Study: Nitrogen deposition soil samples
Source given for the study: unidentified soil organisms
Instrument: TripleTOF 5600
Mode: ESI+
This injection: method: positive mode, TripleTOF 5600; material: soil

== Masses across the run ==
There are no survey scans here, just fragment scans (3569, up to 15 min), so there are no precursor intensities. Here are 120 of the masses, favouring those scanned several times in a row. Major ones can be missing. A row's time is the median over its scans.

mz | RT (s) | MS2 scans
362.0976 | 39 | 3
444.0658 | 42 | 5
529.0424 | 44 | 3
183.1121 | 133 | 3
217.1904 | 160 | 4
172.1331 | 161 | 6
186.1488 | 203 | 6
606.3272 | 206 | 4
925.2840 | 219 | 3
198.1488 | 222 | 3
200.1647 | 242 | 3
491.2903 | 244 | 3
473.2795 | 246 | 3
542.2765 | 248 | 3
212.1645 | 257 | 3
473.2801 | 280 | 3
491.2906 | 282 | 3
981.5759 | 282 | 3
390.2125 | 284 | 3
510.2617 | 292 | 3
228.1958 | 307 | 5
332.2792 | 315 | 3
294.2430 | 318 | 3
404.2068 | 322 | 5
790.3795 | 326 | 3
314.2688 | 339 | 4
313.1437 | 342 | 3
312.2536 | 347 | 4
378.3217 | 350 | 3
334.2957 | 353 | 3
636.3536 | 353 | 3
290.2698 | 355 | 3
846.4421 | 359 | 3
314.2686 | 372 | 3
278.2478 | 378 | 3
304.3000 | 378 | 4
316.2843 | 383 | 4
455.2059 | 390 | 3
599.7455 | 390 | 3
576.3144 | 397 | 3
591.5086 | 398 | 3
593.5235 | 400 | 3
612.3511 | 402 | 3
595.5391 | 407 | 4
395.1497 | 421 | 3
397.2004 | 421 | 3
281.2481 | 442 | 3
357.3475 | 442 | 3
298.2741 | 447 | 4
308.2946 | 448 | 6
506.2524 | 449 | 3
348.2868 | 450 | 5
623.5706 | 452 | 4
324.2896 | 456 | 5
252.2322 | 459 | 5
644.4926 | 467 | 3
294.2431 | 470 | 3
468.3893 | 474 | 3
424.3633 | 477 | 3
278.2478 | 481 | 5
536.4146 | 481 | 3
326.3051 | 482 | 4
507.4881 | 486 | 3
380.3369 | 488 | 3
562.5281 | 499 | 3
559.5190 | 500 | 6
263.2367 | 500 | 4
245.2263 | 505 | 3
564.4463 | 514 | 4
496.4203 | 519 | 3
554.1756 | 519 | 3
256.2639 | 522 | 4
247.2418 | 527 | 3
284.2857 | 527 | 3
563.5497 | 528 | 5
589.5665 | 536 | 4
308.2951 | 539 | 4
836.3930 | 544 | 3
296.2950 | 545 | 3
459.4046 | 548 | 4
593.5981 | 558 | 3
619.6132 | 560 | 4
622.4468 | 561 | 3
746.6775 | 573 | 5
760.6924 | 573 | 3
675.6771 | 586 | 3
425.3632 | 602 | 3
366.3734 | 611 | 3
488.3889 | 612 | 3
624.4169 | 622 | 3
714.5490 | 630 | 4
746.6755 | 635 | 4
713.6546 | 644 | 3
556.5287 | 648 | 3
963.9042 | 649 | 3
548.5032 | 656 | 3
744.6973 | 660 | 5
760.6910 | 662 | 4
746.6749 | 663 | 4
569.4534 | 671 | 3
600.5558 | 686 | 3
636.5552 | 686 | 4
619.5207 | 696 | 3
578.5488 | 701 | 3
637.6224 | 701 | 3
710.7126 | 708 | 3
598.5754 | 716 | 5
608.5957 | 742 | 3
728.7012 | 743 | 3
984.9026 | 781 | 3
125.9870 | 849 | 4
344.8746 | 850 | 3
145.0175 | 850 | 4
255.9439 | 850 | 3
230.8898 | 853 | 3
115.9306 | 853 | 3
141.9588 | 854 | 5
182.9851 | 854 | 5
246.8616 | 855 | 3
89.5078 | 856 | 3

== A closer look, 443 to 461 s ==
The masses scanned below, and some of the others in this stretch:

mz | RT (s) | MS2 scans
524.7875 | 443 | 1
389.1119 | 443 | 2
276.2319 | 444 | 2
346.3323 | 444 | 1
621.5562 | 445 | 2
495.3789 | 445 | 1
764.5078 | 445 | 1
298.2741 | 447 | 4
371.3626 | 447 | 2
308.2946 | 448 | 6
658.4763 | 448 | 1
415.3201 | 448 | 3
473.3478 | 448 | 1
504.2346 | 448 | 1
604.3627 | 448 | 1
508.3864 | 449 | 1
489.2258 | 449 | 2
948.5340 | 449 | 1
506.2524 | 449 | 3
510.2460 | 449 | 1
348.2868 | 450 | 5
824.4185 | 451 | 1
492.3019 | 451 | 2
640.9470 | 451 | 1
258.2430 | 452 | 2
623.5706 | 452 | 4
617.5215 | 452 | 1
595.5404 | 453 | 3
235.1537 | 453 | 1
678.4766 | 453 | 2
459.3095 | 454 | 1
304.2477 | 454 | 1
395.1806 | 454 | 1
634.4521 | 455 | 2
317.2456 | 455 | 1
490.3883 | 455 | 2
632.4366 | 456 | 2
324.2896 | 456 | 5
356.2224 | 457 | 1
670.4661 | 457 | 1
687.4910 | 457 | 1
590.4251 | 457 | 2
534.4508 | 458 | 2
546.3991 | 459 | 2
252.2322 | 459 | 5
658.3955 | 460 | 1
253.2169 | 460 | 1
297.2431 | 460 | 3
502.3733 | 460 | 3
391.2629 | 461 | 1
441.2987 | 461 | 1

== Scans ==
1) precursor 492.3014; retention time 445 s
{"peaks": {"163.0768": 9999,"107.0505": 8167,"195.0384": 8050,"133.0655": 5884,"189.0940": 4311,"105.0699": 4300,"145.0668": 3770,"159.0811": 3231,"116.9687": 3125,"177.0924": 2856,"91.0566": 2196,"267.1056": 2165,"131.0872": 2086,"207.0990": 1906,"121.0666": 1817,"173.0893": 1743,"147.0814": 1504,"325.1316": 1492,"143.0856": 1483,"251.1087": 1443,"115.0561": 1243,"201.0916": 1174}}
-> Fragments with one fitting formula: 143.0856 C11H11+. No confident formula. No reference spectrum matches.

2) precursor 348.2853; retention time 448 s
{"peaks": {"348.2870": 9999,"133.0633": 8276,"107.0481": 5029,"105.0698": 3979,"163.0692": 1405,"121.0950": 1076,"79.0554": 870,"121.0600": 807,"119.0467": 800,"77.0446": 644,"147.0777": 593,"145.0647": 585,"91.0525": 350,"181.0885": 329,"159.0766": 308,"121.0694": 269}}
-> Best ion formula, uncertain: C20H39NNaO2+. Another ion of the same compound would help confirm this.
Assigned peaks:
79.0554 = C6H7+
105.0698 = C8H9+
119.0467 = C6H8NaO+
147.0777 = C8H12NaO+
348.2870 = C20H39NNaO2+ (precursor)

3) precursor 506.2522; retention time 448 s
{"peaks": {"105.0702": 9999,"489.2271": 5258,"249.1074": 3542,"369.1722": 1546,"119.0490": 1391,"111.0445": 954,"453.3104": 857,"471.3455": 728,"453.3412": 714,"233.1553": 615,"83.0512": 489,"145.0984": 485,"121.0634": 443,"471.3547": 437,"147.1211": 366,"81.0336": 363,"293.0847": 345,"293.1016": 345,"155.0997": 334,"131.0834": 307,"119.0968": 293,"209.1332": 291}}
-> C30H36NO6+; most likely C30H32O6 as [M+NH4]+. No structure assigned.
Assigned peaks:
105.0702 = C8H9+
111.0445 = C6H7O2+
119.0490 = C8H7O+
121.0634 = C8H9O+
233.1553 = C15H21O2+
489.2271 = C30H33O6+ loss of NH3
Possible structures for C30H32O6 [M+NH4]+ (probability):
Cc1ccc(C2OCC(C3OC(c4ccc(C)cc4)OC4COC(c5ccc(C)cc5)OC43)O2)cc1 (0.10)
something else (0.90)

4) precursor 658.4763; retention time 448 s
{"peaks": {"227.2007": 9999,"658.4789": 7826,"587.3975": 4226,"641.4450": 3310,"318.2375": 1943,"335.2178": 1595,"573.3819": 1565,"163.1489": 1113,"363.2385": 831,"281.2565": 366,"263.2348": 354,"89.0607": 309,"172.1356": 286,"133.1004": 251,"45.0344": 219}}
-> Precursor loses NH3 to 641.4450. Fragments with one fitting formula: 163.1489 C12H19+. No confident formula. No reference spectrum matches.

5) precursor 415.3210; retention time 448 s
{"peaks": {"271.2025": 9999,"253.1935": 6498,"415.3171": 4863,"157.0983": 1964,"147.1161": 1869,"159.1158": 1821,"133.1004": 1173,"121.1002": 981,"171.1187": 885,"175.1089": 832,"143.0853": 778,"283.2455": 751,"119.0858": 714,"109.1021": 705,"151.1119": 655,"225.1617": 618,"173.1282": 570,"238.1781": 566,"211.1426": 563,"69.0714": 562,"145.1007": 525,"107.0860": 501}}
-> Level 2: diosgenin | C27H42O3 | [M+H]+ | CC1CCC2(OC1)OC1CC3C4CC=C5CC(O)CCC5(C)C4CCC3(C)C1C2C. Class: Lipids and lipid-like molecules / Prenol lipids.
Assigned peaks:
69.0714 = C5H9+
107.0860 = C8H11+
109.1021 = C8H13+
119.0858 = C9H11+
121.1002 = C9H13+
133.1004 = C10H13+
143.0853 = C11H11+
145.1007 = C11H13+
147.1161 = C11H15+
151.1119 = C10H15O+
159.1158 = C12H15+
225.1617 = C17H21+
253.1935 = C19H25+
271.2025 = C19H27O+
415.3171 = C27H43O3+ (precursor)

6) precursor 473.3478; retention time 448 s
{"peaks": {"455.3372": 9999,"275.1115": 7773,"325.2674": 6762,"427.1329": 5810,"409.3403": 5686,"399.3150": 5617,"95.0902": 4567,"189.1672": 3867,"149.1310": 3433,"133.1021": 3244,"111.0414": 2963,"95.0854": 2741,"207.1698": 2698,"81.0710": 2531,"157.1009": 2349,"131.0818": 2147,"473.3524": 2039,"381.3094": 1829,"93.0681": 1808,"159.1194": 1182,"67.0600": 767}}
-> Precursor loses H2O to 455.3372. Fragments with one fitting formula: 81.0710 C6H9+. No confident formula. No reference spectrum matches.

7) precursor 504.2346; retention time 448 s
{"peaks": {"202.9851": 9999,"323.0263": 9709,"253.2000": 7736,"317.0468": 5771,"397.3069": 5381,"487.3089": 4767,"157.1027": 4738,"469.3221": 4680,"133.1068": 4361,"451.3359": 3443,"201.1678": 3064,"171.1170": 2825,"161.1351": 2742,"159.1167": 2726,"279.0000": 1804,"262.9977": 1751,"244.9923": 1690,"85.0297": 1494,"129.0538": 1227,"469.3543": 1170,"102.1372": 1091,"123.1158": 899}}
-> Fragments with one fitting formula: 171.1170 C13H15+, 85.0297 C4H5O2+. No confident formula. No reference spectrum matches.

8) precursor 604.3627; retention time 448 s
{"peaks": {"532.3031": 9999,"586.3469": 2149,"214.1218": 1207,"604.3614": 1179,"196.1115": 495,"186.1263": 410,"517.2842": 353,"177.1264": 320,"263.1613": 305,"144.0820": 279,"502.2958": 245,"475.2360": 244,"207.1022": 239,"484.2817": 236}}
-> Precursor loses H2O to 586.3469. Tentative formulas, best first: C30H55NO9P+, score 0.13; C37H50NO6+, score 0.13. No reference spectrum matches.

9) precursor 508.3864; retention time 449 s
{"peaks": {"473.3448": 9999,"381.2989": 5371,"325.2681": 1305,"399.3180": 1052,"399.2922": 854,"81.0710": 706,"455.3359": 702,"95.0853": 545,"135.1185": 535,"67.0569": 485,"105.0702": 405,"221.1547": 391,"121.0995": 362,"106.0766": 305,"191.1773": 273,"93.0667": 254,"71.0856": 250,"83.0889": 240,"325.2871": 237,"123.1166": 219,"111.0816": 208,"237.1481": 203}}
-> C26H54NO8+; most likely C26H50O8 as [M+NH4]+. No structure assigned. Likely class: Glycerolipids.
Assigned peaks:
81.0710 = C6H9+
95.0853 = C7H11+
105.0702 = C8H9+
381.2989 = C23H41O4+
455.3359 = C26H47O6+ loss of 2 H2O + NH3
473.3448 = C26H49O7+ loss of H2O + NH3
Possible structures for C26H50O8 [M+NH4]+ (probability):
bis(2,3-dihydroxypropyl) icosanedioate, O=C(CCCCCCCCCCCCCCCCCCC(=O)OCC(O)CO)OCC(O)CO (0.44)
O=C(CCCCCCCCCCCCCCCCCCC(=O)OC(CO)CO)OC(CO)CO (in silico) (0.06)
bis(2,3-dihydroxypropyl) 2-ethyloctadecanedioate, CCC(CCCCCCCCCCCCCCCC(=O)OCC(O)CO)C(=O)OCC(O)CO (0.03)
something else (0.47)

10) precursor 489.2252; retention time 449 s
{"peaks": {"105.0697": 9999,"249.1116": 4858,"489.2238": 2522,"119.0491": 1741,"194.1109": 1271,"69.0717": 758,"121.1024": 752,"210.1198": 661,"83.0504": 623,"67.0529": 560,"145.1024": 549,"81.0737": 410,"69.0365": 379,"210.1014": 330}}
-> Comes out with scan 3, and the two masses fit one molecule, C30H32O6, as [M+NH4]+ there and [M+H]+ here. That would make the ion C30H33O6+.
Assigned peaks:
67.0529 = C5H7+
83.0504 = C5H7O+
105.0697 = C8H9+
119.0491 = C8H7O+
121.1024 = C9H13+
145.1024 = C11H13+
249.1116 = C14H17O4+
489.2238 = C30H33O6+ (precursor)

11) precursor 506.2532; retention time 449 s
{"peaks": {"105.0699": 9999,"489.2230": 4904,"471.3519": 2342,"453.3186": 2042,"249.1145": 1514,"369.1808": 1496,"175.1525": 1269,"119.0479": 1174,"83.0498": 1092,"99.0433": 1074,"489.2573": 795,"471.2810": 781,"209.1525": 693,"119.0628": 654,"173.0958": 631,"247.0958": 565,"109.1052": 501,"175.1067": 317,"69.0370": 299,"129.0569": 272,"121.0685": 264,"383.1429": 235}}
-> C30H36NO6+; most likely C30H32O6 as [M+NH4]+. No structure assigned.
Assigned peaks:
83.0498 = C5H7O+
99.0433 = C5H7O2+
105.0699 = C8H9+
119.0479 = C8H7O+
173.0958 = C12H13O+
209.1525 = C13H21O2+
247.0958 = C14H15O4+
369.1808 = C26H25O2+
489.2230 = C30H33O6+ loss of NH3
Possible structures for C30H32O6 [M+NH4]+ (probability):
Cc1ccc(C2OCC(C3OC(c4ccc(C)cc4)OC4COC(c5ccc(C)cc5)OC43)O2)cc1 (0.10)
something else (0.90)

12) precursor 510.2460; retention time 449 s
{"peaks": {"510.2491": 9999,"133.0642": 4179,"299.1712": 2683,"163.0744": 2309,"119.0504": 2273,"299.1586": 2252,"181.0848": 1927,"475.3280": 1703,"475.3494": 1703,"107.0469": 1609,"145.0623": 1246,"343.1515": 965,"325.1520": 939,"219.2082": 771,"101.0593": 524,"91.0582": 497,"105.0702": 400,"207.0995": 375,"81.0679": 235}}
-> Best ion formula, uncertain: C29H36NO7+. Another ion of the same compound would help confirm this.
Assigned peaks:
101.0593 = C5H9O2+
105.0702 = C8H9+
119.0504 = C8H7O+
133.0642 = C9H9O+
163.0744 = C10H11O2+
181.0848 = C10H13O3+
207.0995 = C12H15O3+
219.2082 = C16H27+
343.1515 = C20H23O5+
510.2491 = C29H36NO7+ (precursor)

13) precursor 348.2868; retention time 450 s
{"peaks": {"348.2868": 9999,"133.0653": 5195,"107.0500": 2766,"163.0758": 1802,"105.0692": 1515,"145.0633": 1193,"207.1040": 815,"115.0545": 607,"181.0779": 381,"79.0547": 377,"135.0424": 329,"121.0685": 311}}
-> Best ion formula, uncertain: C20H39NNaO2+. Another ion of the same compound would help confirm this.

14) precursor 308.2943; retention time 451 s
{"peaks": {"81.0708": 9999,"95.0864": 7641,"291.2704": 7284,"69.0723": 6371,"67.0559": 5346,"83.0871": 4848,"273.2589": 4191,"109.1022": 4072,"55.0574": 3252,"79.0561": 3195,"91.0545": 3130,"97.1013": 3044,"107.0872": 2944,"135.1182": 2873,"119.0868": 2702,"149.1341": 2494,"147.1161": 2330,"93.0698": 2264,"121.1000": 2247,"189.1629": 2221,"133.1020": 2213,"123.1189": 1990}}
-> Precursor loses H2O + NH3 to 273.2589. Tentative formulas, best first: C20H38NO+, score 0.74. If right, neutral C20H37NO, [M+H]+. Assuming C20H38NO+: fragment formulas: 291.2704 C20H35O+, 273.2589 C20H33+, 147.1161 C11H15+, 135.1182 C10H15+, 133.1020 C10H13+, 121.1000 C9H13+, 119.0868 C9H11+, 109.1022 C8H13+, 97.1013 C7H13+, 95.0864 C7H11+, 93.0698 C7H9+, 91.0545 C7H7+, 83.0871 C6H11+, 81.0708 C6H9+. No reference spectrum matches.

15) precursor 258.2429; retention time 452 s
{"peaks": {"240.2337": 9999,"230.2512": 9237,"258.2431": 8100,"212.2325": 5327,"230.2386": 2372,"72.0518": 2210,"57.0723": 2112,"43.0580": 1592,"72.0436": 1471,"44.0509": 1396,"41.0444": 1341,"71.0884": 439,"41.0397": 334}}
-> Composition C15H32NO2+; not identified further. This scan alone may not settle the call.

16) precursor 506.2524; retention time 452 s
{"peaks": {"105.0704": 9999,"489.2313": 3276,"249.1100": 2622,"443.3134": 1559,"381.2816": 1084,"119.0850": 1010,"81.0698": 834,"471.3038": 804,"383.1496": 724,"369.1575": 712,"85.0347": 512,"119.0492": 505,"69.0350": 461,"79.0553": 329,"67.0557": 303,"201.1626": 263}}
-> C30H36NO6+; most likely C30H32O6 as [M+NH4]+. No structure assigned.
Assigned peaks:
69.0350 = C4H5O+
81.0698 = C6H9+
105.0704 = C8H9+
119.0492 = C8H7O+
119.0850 = C9H11+
249.1100 = C14H17O4+
383.1496 = C22H23O6+
489.2313 = C30H33O6+ loss of NH3
Possible structures for C30H32O6 [M+NH4]+ (probability):
Cc1ccc(C2OCC(C3OC(c4ccc(C)cc4)OC4COC(c5ccc(C)cc5)OC43)O2)cc1 (0.11)
something else (0.89)

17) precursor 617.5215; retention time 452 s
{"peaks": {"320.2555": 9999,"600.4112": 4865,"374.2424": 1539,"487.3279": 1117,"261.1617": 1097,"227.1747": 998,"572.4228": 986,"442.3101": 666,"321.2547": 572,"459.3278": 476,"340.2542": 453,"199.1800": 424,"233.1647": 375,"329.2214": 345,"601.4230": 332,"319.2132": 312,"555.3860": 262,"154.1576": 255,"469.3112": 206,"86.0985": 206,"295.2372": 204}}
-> Best ion formula, uncertain: C36H70N2NaO4+.
Assigned peaks:
199.1800 = C11H23N2O+

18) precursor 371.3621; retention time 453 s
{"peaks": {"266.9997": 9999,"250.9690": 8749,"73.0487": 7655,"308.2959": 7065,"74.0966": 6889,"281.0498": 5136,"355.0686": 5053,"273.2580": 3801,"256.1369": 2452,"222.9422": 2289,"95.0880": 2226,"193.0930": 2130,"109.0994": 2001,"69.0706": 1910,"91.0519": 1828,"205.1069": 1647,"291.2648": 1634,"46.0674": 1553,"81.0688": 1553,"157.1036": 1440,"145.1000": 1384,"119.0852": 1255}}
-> Fragments with one fitting formula: 74.0966 C4H12N+, 69.0706 C5H9+. No confident formula. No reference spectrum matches.

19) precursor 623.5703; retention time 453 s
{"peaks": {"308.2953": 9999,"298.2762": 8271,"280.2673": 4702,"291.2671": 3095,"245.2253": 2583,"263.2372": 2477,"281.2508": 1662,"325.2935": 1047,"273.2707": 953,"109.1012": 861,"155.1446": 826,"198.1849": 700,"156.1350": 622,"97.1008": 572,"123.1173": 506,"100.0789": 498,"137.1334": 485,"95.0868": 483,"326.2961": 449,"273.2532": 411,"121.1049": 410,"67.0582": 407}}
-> Fragments with one fitting formula: 123.1173 C9H15+, 97.1008 C7H13+. No confident formula. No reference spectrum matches.

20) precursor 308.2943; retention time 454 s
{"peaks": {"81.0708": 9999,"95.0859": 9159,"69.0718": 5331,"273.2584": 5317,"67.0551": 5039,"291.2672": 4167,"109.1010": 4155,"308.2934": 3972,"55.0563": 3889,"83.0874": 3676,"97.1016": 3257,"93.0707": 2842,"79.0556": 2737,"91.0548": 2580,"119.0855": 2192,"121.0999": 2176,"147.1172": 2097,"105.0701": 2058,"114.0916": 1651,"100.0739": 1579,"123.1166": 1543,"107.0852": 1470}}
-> C20H38NO+; most likely C20H37NO as [M+H]+. No structure assigned.
Assigned peaks:
67.0551 = C5H7+
79.0556 = C6H7+
81.0708 = C6H9+
91.0548 = C7H7+
93.0707 = C7H9+
95.0859 = C7H11+
97.1016 = C7H13+
100.0739 = C5H10NO+
105.0701 = C8H9+
107.0852 = C8H11+
109.1010 = C8H13+
114.0916 = C6H12NO+
119.0855 = C9H11+
121.0999 = C9H13+
123.1166 = C9H15+
147.1172 = C11H15+
273.2584 = C20H33+ loss of H2O + NH3
291.2672 = C20H35O+ loss of NH3
308.2934 = C20H38NO+ (precursor)

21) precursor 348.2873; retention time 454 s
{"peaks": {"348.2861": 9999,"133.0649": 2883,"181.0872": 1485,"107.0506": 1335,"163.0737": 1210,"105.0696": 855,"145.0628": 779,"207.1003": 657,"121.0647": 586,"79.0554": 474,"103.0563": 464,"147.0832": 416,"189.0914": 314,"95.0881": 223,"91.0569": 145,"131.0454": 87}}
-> Fragments with one fitting formula: 79.0554 C6H7+. Tentative formulas, best first: C22H38NO2+, score 0.37. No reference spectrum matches.

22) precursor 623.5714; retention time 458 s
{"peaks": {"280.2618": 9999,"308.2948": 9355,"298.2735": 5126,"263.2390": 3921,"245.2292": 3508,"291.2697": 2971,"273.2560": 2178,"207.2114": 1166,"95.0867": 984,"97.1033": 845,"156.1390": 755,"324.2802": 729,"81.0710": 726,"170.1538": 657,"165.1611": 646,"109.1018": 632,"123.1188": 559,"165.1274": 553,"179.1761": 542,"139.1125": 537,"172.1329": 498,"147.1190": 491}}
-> Fragments with one fitting formula: 109.1018 C8H13+, 95.0867 C7H11+, 81.0710 C6H9+. No confident formula. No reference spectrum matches.

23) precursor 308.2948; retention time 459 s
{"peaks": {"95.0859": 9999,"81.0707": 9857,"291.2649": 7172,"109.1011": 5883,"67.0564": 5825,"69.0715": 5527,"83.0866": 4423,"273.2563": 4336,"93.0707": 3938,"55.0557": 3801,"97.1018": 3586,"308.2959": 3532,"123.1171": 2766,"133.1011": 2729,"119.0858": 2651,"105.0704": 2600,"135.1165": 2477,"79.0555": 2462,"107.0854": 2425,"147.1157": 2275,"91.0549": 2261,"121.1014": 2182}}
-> C20H38NO+; most likely C20H37NO as [M+H]+. No structure assigned.
Assigned peaks:
55.0557 = C4H7+
79.0555 = C6H7+
81.0707 = C6H9+
83.0866 = C6H11+
91.0549 = C7H7+
93.0707 = C7H9+
95.0859 = C7H11+
97.1018 = C7H13+
105.0704 = C8H9+
107.0854 = C8H11+
109.1011 = C8H13+
119.0858 = C9H11+
121.1014 = C9H13+
123.1171 = C9H15+
133.1011 = C10H13+
135.1165 = C10H15+
147.1157 = C11H15+
273.2563 = C20H33+ loss of H2O + NH3
291.2649 = C20H35O+ loss of NH3
308.2959 = C20H38NO+ (precursor)

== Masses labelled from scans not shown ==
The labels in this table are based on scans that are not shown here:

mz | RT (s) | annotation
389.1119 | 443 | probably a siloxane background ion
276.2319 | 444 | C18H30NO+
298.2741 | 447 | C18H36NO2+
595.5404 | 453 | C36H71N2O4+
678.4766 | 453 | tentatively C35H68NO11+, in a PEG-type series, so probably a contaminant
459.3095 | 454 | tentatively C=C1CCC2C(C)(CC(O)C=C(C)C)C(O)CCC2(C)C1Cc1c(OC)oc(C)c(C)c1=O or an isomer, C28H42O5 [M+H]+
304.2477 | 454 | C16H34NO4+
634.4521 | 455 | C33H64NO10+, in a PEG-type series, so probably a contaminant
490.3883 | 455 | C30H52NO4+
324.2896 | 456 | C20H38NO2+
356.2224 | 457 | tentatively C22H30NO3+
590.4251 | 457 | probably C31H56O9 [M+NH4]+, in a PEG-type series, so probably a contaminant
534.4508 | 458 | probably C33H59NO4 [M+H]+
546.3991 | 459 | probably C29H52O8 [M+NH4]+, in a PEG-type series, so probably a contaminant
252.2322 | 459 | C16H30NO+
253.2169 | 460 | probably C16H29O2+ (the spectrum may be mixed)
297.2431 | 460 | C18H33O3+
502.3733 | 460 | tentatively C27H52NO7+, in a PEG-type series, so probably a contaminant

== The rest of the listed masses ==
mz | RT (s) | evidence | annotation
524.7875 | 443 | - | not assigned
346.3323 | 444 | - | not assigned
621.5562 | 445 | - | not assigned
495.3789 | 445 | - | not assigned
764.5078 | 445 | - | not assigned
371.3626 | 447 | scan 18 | not assigned
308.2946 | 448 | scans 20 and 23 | probably C20H37NO [M+H]+
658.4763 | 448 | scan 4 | not assigned
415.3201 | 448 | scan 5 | putatively diosgenin, C27H42O3 [M+H]+
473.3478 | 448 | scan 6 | not assigned
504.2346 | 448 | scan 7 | not assigned
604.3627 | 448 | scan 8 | not assigned
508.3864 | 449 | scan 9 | probably C26H50O8 [M+NH4]+
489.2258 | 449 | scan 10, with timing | probably [M+H]+ of the molecule that gives 506.2524 (C30H32O6)
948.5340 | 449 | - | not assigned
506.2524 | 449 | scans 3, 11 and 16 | probably C30H32O6 [M+NH4]+
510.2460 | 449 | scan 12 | tentatively C29H36NO7+
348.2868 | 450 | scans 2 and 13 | tentatively C20H39NNaO2+
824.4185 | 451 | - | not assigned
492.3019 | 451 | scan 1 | not assigned
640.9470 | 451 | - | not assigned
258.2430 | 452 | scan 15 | probably C15H32NO2+
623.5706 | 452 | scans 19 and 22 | not assigned
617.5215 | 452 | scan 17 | tentatively C36H70N2NaO4+
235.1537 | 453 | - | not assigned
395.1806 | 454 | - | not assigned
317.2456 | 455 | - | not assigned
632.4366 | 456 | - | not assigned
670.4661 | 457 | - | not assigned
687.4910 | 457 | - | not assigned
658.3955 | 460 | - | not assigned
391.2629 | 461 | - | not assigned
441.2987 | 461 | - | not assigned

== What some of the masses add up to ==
- At 449 s, 2 masses probably come from one molecule, C30H32O6: 506.2524 [M+NH4]+ and 489.2258 [M+H]+.